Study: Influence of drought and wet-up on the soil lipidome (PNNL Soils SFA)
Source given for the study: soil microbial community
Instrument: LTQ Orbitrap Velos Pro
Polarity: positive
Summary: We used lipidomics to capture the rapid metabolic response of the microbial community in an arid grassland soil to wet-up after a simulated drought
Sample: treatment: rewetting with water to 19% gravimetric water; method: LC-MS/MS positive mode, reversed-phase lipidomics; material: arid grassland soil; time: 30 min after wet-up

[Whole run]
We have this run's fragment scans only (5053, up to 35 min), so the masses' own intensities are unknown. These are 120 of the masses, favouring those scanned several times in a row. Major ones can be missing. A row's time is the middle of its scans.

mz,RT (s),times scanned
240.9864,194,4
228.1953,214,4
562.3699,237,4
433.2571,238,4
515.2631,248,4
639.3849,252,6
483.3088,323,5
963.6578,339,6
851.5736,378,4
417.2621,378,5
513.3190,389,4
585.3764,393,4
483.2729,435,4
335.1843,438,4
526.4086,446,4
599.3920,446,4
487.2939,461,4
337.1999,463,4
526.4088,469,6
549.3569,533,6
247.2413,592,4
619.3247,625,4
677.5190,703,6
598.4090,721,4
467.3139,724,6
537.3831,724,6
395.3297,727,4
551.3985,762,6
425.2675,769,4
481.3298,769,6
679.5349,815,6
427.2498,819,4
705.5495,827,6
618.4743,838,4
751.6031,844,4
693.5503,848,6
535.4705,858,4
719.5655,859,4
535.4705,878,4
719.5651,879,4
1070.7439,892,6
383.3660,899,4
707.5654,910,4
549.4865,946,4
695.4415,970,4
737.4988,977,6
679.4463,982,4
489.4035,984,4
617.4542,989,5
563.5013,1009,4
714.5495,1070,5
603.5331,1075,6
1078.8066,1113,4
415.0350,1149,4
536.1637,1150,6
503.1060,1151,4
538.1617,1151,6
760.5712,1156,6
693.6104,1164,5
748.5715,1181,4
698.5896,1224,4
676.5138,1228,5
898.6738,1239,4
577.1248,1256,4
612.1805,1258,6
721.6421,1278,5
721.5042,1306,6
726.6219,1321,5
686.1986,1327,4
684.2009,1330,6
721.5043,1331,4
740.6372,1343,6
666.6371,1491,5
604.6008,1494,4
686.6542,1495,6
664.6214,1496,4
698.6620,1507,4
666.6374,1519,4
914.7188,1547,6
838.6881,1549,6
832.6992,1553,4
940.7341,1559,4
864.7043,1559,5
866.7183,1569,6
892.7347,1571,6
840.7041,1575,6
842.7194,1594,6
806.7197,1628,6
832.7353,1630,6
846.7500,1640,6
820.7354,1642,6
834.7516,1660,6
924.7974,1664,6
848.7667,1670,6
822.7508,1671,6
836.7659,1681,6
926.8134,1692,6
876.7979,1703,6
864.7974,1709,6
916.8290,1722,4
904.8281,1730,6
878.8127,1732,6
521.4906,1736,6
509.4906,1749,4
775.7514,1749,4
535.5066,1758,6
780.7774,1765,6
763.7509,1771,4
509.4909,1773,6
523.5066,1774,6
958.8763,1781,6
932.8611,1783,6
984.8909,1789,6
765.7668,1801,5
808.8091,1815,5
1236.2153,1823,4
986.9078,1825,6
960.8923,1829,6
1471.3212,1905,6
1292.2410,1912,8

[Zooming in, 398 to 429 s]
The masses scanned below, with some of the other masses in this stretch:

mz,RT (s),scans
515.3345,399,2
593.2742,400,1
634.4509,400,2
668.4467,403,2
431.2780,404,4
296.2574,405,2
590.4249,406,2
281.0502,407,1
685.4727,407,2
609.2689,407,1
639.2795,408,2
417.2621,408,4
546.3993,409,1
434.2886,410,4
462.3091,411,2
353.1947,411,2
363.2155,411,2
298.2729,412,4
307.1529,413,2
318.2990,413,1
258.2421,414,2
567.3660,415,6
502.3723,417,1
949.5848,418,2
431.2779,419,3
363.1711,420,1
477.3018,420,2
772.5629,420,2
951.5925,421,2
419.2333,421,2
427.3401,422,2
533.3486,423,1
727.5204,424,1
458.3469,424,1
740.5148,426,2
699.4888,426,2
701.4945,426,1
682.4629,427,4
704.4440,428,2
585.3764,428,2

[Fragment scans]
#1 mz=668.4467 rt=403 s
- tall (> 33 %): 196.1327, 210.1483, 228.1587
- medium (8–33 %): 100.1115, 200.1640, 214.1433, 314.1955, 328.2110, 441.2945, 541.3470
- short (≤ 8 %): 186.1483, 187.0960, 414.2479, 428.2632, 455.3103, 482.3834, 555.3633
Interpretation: Tentatively CCC(C)C1C(=O)OC(C(C)C)C(=O)N(C)C(CC(C)C)C(=O)OC(C(C)C)C(=O)N(C)C(C(C)C)C(=O)OC(C(C)C)C(=O)N1C or a related isomer (C35H61N3O9, [M+H]+). (p = 0.52). Likely class: Peptidomimetics.
Fragment ions:
  m/z 100.1115 C6H14N+
  m/z 186.1483 C10H20NO2+
  m/z 187.0960 C9H15O4+
  m/z 196.1327 C11H18NO2+
  m/z 200.1640 C11H22NO2+
  m/z 210.1483 C12H20NO2+
  m/z 214.1433 C11H20NO3+
  m/z 228.1587 C12H22NO3+
  m/z 314.1955 C16H28NO5+
  m/z 328.2110 C17H30NO5+
  m/z 428.2632 C22H38NO7+
  m/z 441.2945 C23H41N2O6+
  m/z 455.3103 C24H43N2O6+
  m/z 541.3470 C28H49N2O8+

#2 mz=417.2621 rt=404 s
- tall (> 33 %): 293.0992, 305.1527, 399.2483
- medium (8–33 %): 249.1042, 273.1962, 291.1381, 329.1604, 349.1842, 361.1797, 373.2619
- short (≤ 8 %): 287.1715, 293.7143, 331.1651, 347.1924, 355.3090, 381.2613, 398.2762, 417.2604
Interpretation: Best ion formula, uncertain: C25H37O5+. A better scan would help confirm this. Much of the strong signal is not assigned to this ion.

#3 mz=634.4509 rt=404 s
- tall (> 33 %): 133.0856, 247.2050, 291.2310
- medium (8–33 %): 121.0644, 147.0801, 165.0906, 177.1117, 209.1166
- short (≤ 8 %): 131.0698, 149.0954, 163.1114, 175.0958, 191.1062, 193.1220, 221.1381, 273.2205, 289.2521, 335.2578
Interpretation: [M+NH4]+ of C33H60O10; best candidate, uncertain: Nonoxynol-9, CCCCCCCCCc1ccc(OCCOCCOCCOCCOCCOCCOCCOCCOCCO)cc1. (p = 0.52). Likely class: Phenol ethers.
Structure candidates for C33H60O10 [M+NH4]+, most likely first:
  Nonoxynol-9, CCCCCCCCCc1ccc(OCCOCCOCCOCCOCCOCCOCCOCCOCCO)cc1, p=52%
  CCC(C)CCC(CC)c1ccc(OCCOCCOCCOCCOCCOCCOCCOCCOCCO)cc1, p=7%
  CCC(C)CC(C)(CC)c1ccc(OCCOCCOCCOCCOCCOCCOCCOCCOCCO)cc1, p=6%
  CCCCCCC(C)(C)c1ccc(OCCOCCOCCOCCOCCOCCOCCOCCOCCO)cc1, p=5%
  not listed, p=30%
Fragment ions:
  m/z 121.0644 C8H9O+
  m/z 131.0698 C6H11O3+
  m/z 133.0856 C6H13O3+
  m/z 147.0801 C10H11O+
  m/z 149.0954 C10H13O+
  m/z 163.1114 C11H15O+
  m/z 165.0906 C10H13O2+
  m/z 175.0958 C8H15O4+
  m/z 177.1117 C8H17O4+
  m/z 191.1062 C12H15O2+
  m/z 209.1166 C12H17O3+
  m/z 247.2050 C17H27O+
  m/z 273.2205 C19H29O+
  m/z 291.2310 C19H31O2+
  m/z 335.2578 C21H35O3+

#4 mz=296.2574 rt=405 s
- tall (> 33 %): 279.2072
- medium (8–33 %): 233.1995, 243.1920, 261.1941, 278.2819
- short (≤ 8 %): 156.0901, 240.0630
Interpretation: Ion formula C18H34NO2+; adduct and structure open. A better scan would help confirm this. Much of the strong signal is not assigned to this ion.

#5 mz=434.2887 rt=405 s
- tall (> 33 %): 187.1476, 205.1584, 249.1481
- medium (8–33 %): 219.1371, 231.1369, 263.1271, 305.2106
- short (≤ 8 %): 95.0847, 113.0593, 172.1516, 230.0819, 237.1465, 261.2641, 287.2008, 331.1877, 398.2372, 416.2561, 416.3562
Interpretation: Best ion formula, uncertain: C25H40NO5+. (p = 0.72).
Fragment ions:
  m/z 95.0847 C7H11+
  m/z 113.0593 C6H9O2+
  m/z 187.1476 C14H19+
  m/z 205.1584 C14H21O+
  m/z 219.1371 C14H19O2+
  m/z 231.1369 C15H19O2+
  m/z 249.1481 C15H21O3+
  m/z 263.1271 C15H19O4+
  m/z 305.2106 C19H29O3+

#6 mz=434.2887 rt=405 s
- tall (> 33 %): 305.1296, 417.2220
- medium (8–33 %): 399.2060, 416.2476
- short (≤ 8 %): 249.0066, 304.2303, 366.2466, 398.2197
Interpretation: Best ion formula, uncertain: C25H40NO5+. A better scan would help confirm this. Much of the strong signal is not assigned to this ion.

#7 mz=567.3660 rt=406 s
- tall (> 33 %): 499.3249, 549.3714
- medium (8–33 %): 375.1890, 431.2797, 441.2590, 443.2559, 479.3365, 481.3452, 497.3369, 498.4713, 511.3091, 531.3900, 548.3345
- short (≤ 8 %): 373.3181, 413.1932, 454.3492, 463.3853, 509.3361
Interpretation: Ion formula C35H51O6+; adduct and structure open. A better scan would help confirm this.

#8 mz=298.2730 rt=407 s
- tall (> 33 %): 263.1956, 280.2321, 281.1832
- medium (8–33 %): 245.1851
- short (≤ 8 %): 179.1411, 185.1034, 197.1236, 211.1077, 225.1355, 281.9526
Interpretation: Ion formula C18H36NO2+; adduct and structure open. A better scan would help confirm this. Much of the strong signal is not assigned to this ion.

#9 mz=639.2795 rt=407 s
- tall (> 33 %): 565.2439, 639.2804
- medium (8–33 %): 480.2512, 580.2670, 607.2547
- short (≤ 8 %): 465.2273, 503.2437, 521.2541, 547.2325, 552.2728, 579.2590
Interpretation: Best ion formula, uncertain: C36H39N4O7+. (p = 0.61).
Fragment ions:
  m/z 480.2512 C32H34NO3+
  m/z 552.2728 C35H38NO5+
  m/z 579.2590 C34H35N4O5+
  m/z 607.2547 C35H35N4O6+
  m/z 639.2804 precursor

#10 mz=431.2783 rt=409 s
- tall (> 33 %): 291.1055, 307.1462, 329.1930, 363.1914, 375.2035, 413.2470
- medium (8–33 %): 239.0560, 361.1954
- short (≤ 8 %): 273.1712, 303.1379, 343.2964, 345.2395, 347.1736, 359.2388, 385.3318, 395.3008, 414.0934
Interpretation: Ion formula C26H39O5+; adduct and structure open. A better scan would help confirm this. Much of the strong signal is not assigned to this ion.

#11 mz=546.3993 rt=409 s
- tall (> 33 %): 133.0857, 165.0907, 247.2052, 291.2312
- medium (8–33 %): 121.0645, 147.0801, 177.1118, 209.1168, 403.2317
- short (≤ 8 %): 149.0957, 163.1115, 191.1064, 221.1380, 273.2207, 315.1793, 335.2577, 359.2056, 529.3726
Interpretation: Tentatively CCCCCCCCCc1ccc(OCCOCCOCCOCCOCCOCCOCCO)cc1 or a related isomer (C29H52O8, [M+NH4]+). (p = 0.51).
Structure candidates for C29H52O8 [M+NH4]+, most likely first:
  CCCCCCCCCc1ccc(OCCOCCOCCOCCOCCOCCOCCO)cc1, p=21%
  CCCCCCC(C)(C)c1ccc(OCCOCCOCCOCCOCCOCCOCCO)cc1, p=17%
  not listed, p=62%
Fragment ions:
  m/z 121.0645 C8H9O+
  m/z 147.0801 C10H11O+
  m/z 149.0957 C10H13O+
  m/z 165.0907 C10H13O2+
  m/z 191.1064 C12H15O2+
  m/z 209.1168 C12H17O3+
  m/z 247.2052 C17H27O+
  m/z 273.2207 C19H29O+
  m/z 291.2312 C19H31O2+
  m/z 315.1793 C16H27O6+
  m/z 359.2056 C18H31O7+
  m/z 403.2317 C20H35O8+
  m/z 529.3726 C29H53O8+

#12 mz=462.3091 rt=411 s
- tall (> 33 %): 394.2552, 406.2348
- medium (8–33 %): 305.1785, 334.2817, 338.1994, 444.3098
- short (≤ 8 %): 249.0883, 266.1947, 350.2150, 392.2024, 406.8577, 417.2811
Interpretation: Ion formula C29H40N3O2+; adduct and structure open. A better scan would help confirm this. Much of the strong signal is not assigned to this ion.

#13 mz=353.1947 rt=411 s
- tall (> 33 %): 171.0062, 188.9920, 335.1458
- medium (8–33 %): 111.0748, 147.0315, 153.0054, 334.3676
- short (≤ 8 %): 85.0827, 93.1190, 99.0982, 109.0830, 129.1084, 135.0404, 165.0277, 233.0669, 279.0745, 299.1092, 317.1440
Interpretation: Ion formula C19H29O6+; adduct and structure open. A better scan would help confirm this. Much of the strong signal is not assigned to this ion.

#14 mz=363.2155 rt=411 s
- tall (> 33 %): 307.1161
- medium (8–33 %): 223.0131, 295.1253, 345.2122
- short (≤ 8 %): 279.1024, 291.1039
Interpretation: Ion formula C21H31O5+; adduct and structure open. A better scan would help confirm this. Much of the strong signal is not assigned to this ion.

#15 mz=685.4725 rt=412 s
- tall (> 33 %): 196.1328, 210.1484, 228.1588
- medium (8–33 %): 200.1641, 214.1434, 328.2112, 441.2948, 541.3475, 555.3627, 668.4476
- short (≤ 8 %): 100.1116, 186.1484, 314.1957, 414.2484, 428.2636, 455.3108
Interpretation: Appears at about the same time as scan 1, and the two masses fit one molecule, C35H61N3O9, as [M+H]+ there and [M+NH4]+ here. The ion is then C35H65N4O9+.
Structure candidates for C35H61N3O9 [M+NH4]+, most likely first:
  Enniatin A1, CCC(C)C1C(=O)OC(C(C)C)C(=O)N(C)C(C(C)CC)C(=O)OC(C(C)C)C(=O)N(C)C(C(C)C)C(=O)OC(C(C)C)C(=O)N1C, p=10%
  CCC(C)C1C(=O)OC(C(C)C)C(=O)N(C)C(CC(C)C)C(=O)OC(C(C)C)C(=O)N(C)C(C(C)C)C(=O)OC(C(C)C)C(=O)N1C, p=3%
  not listed, p=87%
Fragment ions:
  m/z 100.1116 C6H14N+
  m/z 196.1328 C11H18NO2+
  m/z 200.1641 C11H22NO2+
  m/z 210.1484 C12H20NO2+
  m/z 214.1434 C11H20NO3+
  m/z 228.1588 C12H22NO3+
  m/z 314.1957 C16H28NO5+
  m/z 328.2112 C17H30NO5+
  m/z 441.2948 C23H41N2O6+
  m/z 455.3108 C24H43N2O6+
  m/z 541.3475 C28H49N2O8+
  m/z 555.3627 C29H51N2O8+
  m/z 668.4476 C35H62N3O9+

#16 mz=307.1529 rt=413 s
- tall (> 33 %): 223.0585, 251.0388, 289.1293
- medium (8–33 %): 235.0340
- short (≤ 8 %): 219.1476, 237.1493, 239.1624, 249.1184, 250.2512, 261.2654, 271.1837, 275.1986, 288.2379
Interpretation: Best ion formula, uncertain: C17H23O5+. Much of the strong signal is not assigned to this ion.

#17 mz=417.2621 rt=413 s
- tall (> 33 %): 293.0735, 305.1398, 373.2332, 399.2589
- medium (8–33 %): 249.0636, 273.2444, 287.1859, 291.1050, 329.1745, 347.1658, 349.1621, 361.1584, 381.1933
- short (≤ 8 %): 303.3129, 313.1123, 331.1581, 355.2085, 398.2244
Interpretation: Best ion formula, uncertain: C25H37O5+. A better scan would help confirm this. Much of the strong signal is not assigned to this ion.

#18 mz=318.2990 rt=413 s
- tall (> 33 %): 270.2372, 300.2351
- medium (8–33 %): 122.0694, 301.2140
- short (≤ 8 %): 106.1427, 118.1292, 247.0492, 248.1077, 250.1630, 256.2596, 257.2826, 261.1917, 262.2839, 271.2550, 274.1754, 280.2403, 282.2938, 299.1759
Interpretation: Best ion formula, uncertain: C18H40NO3+. Much of the strong signal is not assigned to this ion.

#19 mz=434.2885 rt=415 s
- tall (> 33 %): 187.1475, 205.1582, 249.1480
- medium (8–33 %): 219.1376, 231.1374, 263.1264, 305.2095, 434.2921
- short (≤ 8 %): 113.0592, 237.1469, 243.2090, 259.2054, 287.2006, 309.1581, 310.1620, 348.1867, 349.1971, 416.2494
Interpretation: Best ion formula, uncertain: C25H40NO5+. (p = 0.72).
Fragment ions:
  m/z 113.0592 C6H9O2+
  m/z 187.1475 C14H19+
  m/z 205.1582 C14H21O+
  m/z 219.1376 C14H19O2+
  m/z 231.1374 C15H19O2+
  m/z 237.1469 C14H21O3+
  m/z 243.2090 C18H27+
  m/z 249.1480 C15H21O3+
  m/z 259.2054 C18H27O+
  m/z 263.1264 C15H19O4+
  m/z 287.2006 C19H27O2+
  m/z 305.2095 C19H29O3+
  m/z 434.2921 precursor

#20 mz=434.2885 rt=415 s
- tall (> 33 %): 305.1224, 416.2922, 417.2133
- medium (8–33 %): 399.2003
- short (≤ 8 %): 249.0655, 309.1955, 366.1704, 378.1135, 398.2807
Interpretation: Best ion formula, uncertain: C25H40NO5+. A better scan would help confirm this. Much of the strong signal is not assigned to this ion.

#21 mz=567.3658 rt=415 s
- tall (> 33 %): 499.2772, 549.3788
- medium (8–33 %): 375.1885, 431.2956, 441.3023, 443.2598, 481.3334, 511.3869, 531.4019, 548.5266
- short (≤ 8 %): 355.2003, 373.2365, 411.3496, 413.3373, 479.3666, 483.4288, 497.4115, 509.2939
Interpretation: Ion formula C35H51O6+; adduct and structure open. A better scan would help confirm this. Much of the strong signal is not assigned to this ion.

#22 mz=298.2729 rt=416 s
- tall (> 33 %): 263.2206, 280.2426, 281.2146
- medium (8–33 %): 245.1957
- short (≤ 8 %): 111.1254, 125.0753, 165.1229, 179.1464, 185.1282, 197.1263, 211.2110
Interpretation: Ion formula C18H36NO2+; adduct and structure open. A better scan would help confirm this. Much of the strong signal is not assigned to this ion.

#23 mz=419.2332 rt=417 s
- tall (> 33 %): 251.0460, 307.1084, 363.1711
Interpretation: Tentatively CC(C)(C)c1ccc(OP(=O)(O)Oc2ccccc2C(C)(C)C)c(C(C)(C)C)c1 or a related isomer (C24H35O4P, [M+H]+). (p = 0.50).
Structure candidates for C24H35O4P [M+H]+, most likely first:
  CC(C)(C)c1ccc(OP(=O)(O)Oc2ccccc2C(C)(C)C)c(C(C)(C)C)c1, p=22%
  CC(C)(C)c1ccc(OP(=O)(O)Oc2ccc(C(C)(C)C)cc2C(C)(C)C)cc1 (in silico), p=5%
  not listed, p=73%
Fragment ions:
  m/z 251.0460 C12H12O4P+
  m/z 307.1084 C16H20O4P+
  m/z 363.1711 C20H28O4P+

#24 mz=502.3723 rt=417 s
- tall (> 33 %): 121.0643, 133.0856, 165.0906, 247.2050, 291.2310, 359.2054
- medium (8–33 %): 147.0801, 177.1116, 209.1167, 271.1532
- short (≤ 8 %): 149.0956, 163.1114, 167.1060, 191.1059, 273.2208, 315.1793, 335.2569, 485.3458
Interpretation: Tentatively CCCCCCCCCc1ccc(OCCOCCOCCOCCOCCOCCO)cc1 or a related isomer (C27H48O7, [M+NH4]+). (p = 0.52).
Structure candidates for C27H48O7 [M+NH4]+, most likely first:
  CCCCCCCCCc1ccc(OCCOCCOCCOCCOCCOCCO)cc1, p=37%
  CCCCCCC(C)(C)c1ccc(OCCOCCOCCOCCOCCOCCO)cc1, p=29%
  CCC(C)CCC(CC)c1ccc(OCCOCCOCCOCCOCCOCCO)cc1, p=4%
  not listed, p=30%
Fragment ions:
  m/z 121.0643 C8H9O+
  m/z 147.0801 C10H11O+
  m/z 149.0956 C10H13O+
  m/z 165.0906 C10H13O2+
  m/z 191.1059 C12H15O2+
  m/z 209.1167 C12H17O3+
  m/z 247.2050 C17H27O+
  m/z 271.1532 C14H23O5+
  m/z 315.1793 C16H27O6+
  m/z 359.2054 C18H31O7+
  m/z 485.3458 C27H49O7+

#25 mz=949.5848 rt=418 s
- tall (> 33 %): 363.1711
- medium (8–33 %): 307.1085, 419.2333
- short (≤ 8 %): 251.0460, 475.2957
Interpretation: Best ion formula, uncertain: C56H87O8P2+. (p = 0.76).
Fragment ions:
  m/z 307.1085 C16H20O4P+
  m/z 363.1711 C20H28O4P+
  m/z 419.2333 C24H36O4P+

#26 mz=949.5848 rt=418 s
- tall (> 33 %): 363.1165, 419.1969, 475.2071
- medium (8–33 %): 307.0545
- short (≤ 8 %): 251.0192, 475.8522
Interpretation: Best ion formula, uncertain: C56H87O8P2+. A better scan would help confirm this.

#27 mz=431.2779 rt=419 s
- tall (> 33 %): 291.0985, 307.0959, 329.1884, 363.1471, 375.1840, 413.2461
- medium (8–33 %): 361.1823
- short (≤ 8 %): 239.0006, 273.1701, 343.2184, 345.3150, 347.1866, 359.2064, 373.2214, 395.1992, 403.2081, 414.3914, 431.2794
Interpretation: Ion formula C26H39O5+; adduct and structure open. A better scan would help confirm this. Much of the strong signal is not assigned to this ion.

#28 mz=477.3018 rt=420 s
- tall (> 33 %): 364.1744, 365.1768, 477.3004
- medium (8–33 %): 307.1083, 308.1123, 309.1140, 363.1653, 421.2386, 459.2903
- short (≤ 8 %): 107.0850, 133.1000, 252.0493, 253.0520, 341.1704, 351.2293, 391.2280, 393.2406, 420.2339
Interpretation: Best ion formula, uncertain: C28H44O4P+. What was isolated is the M+2 isotope of that ion.

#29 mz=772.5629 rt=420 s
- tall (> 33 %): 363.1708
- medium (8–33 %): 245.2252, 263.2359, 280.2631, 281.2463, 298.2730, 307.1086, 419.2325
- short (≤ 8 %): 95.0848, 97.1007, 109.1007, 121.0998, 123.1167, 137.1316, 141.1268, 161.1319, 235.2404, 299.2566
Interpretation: Fragments with one fitting formula: 109.1007 C8H13+, 95.0848 C7H11+. No confident formula. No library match.

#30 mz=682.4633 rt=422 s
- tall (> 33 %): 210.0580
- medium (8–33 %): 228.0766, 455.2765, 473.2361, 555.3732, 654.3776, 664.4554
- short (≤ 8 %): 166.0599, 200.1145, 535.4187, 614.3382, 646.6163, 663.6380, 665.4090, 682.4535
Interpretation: Ion formula C36H64N3O9+; adduct and structure open. A better scan would help confirm this.

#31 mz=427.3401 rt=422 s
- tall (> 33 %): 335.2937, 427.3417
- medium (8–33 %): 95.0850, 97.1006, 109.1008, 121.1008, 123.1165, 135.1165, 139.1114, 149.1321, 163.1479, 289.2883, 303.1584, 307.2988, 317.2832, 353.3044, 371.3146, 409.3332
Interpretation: Probably MG 22:1;O2, C25H48O6, as [M+H-H2O]+. (p = 0.80).
Fragment ions:
  m/z 95.0850 C7H11+
  m/z 97.1006 C7H13+
  m/z 109.1008 C8H13+
  m/z 121.1008 C9H13+
  m/z 123.1165 C9H15+
  m/z 135.1165 C10H15+
  m/z 139.1114 C9H15O+
  m/z 149.1321 C11H17+
  m/z 163.1479 C12H19+
  m/z 289.2883 C21H37+
  m/z 307.2988 C21H39O+
  m/z 317.2832 C22H37O+
  m/z 335.2937 C22H39O2+
  m/z 353.3044 C22H41O3+
  m/z 371.3146 C22H43O4+
  m/z 427.3417 precursor

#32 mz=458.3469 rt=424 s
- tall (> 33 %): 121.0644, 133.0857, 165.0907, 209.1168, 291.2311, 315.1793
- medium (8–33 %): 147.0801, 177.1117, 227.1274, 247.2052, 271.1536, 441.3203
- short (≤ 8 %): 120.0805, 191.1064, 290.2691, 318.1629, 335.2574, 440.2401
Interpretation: Ion C25H48NO6+, likely [M+NH4]+ of C25H44O6; structure open. (p = 1.00). Likely class: Benzene and substituted derivatives.
Structure candidates for C25H44O6 [M+NH4]+, most likely first:
  CCCCCCC(C)(C)c1ccc(OCCOCCOCCOCCOCCO)cc1, p=43%
  CCCCCCCCCc1ccc(OCCOCCOCCOCCOCCO)cc1, p=11%
  CCCCCC(C)(CC)c1ccc(OCCOCCOCCOCCOCCO)cc1, p=4%
  CCC(C)CCC(CC)c1ccc(OCCOCCOCCOCCOCCO)cc1, p=4%
  not listed, p=38%
Fragment ions:
  m/z 121.0644 C8H9O+
  m/z 147.0801 C10H11O+
  m/z 165.0907 C10H13O2+
  m/z 209.1168 C12H17O3+
  m/z 227.1274 C12H19O4+
  m/z 247.2052 C17H27O+
  m/z 271.1536 C14H23O5+
  m/z 315.1793 C16H27O6+
  m/z 441.3203 C25H45O6+

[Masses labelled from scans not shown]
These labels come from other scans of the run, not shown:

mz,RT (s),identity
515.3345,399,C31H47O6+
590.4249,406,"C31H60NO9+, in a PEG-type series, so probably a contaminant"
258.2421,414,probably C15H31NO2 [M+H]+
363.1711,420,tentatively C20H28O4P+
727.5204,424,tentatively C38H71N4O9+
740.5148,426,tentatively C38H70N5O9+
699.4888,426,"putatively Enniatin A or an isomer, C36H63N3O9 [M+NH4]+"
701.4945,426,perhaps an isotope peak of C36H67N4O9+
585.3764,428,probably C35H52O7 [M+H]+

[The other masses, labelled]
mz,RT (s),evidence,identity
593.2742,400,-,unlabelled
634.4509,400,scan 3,"tentatively Nonoxynol-9, C33H60O10 [M+NH4]+, usually a lab contaminant"
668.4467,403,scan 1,"tentatively CCC(C)C1C(=O)OC(C(C)C)C(=O)N(C)C(CC(C)C)C(=O)OC(C(C)C)C(=O)N(C)C(C(C)C)C(=O)OC(C(C)C)C(=O)N1C or an isomer, C35H61N3O9 [M+H]+"
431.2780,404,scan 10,probably C26H39O5+ (the spectrum may be mixed)
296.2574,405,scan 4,probably C18H34NO2+ (the spectrum may be mixed)
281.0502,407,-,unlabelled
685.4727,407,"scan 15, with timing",probably [M+NH4]+ of the molecule that gives 668.4467 (C35H61N3O9)
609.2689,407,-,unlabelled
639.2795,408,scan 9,tentatively C36H39N4O7+
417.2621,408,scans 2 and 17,tentatively C25H37O5+ (the spectrum may be mixed)
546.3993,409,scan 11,"tentatively CCCCCCCCCc1ccc(OCCOCCOCCOCCOCCOCCOCCO)cc1 or an isomer, C29H52O8 [M+NH4]+, usually a lab contaminant"
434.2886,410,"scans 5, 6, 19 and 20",tentatively C25H40NO5+
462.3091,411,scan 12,probably C29H40N3O2+ (the spectrum may be mixed)
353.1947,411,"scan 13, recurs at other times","probably C19H29O6+ (the spectrum may be mixed) (perhaps background, or a peak's tail)"
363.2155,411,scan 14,probably C21H31O5+ (the spectrum may be mixed)
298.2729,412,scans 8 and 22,probably C18H36NO2+ (the spectrum may be mixed)
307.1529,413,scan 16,tentatively C17H23O5+ (the spectrum may be mixed)
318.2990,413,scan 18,tentatively C18H40NO3+ (the spectrum may be mixed)
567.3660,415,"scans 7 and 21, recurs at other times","probably C35H51O6+ (perhaps background, or a peak's tail)"
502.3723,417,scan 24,"tentatively CCCCCCCCCc1ccc(OCCOCCOCCOCCOCCOCCO)cc1 or an isomer, C27H48O7 [M+NH4]+, usually a lab contaminant"
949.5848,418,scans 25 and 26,tentatively C56H87O8P2+
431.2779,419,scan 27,probably C26H39O5+ (the spectrum may be mixed)
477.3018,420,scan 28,perhaps an isotope peak of C28H44O4P+
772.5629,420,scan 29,unlabelled
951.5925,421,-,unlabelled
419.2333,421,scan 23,"tentatively CC(C)(C)c1ccc(OP(=O)(O)Oc2ccccc2C(C)(C)C)c(C(C)(C)C)c1 or an isomer, C24H35O4P [M+H]+, usually a lab contaminant"
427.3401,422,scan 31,"likely MG 22:1;O2, C25H48O6 [M+H-H2O]+"
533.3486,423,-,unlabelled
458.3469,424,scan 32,"probably C25H44O6 [M+NH4]+, in a PEG-type series, so probably a contaminant"
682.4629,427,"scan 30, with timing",probably [M+H]+ of the molecule that gives 699.4888 (putatively Enniatin A or an isomer)
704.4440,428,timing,probably [M+Na]+ of the molecule that gives 699.4888 (putatively Enniatin A or an isomer)

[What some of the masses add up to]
- At 403 s, 2 masses probably come from one molecule, tentatively CCC(C)C1C(=O)OC(C(C)C)C(=O)N(C)C(CC(C)C)C(=O)OC(C(C)C)C(=O)N(C)C(C(C)C)C(=O)OC(C(C)C)C(=O)N1C or an isomer (C35H61N3O9): 668.4467 [M+H]+ and 685.4727 [M+NH4]+.
- At 426 s, 3 masses probably come from one molecule, putatively Enniatin A or an isomer (C36H63N3O9): 699.4888 [M+NH4]+, 682.4629 [M+H]+ and 704.4440 [M+Na]+.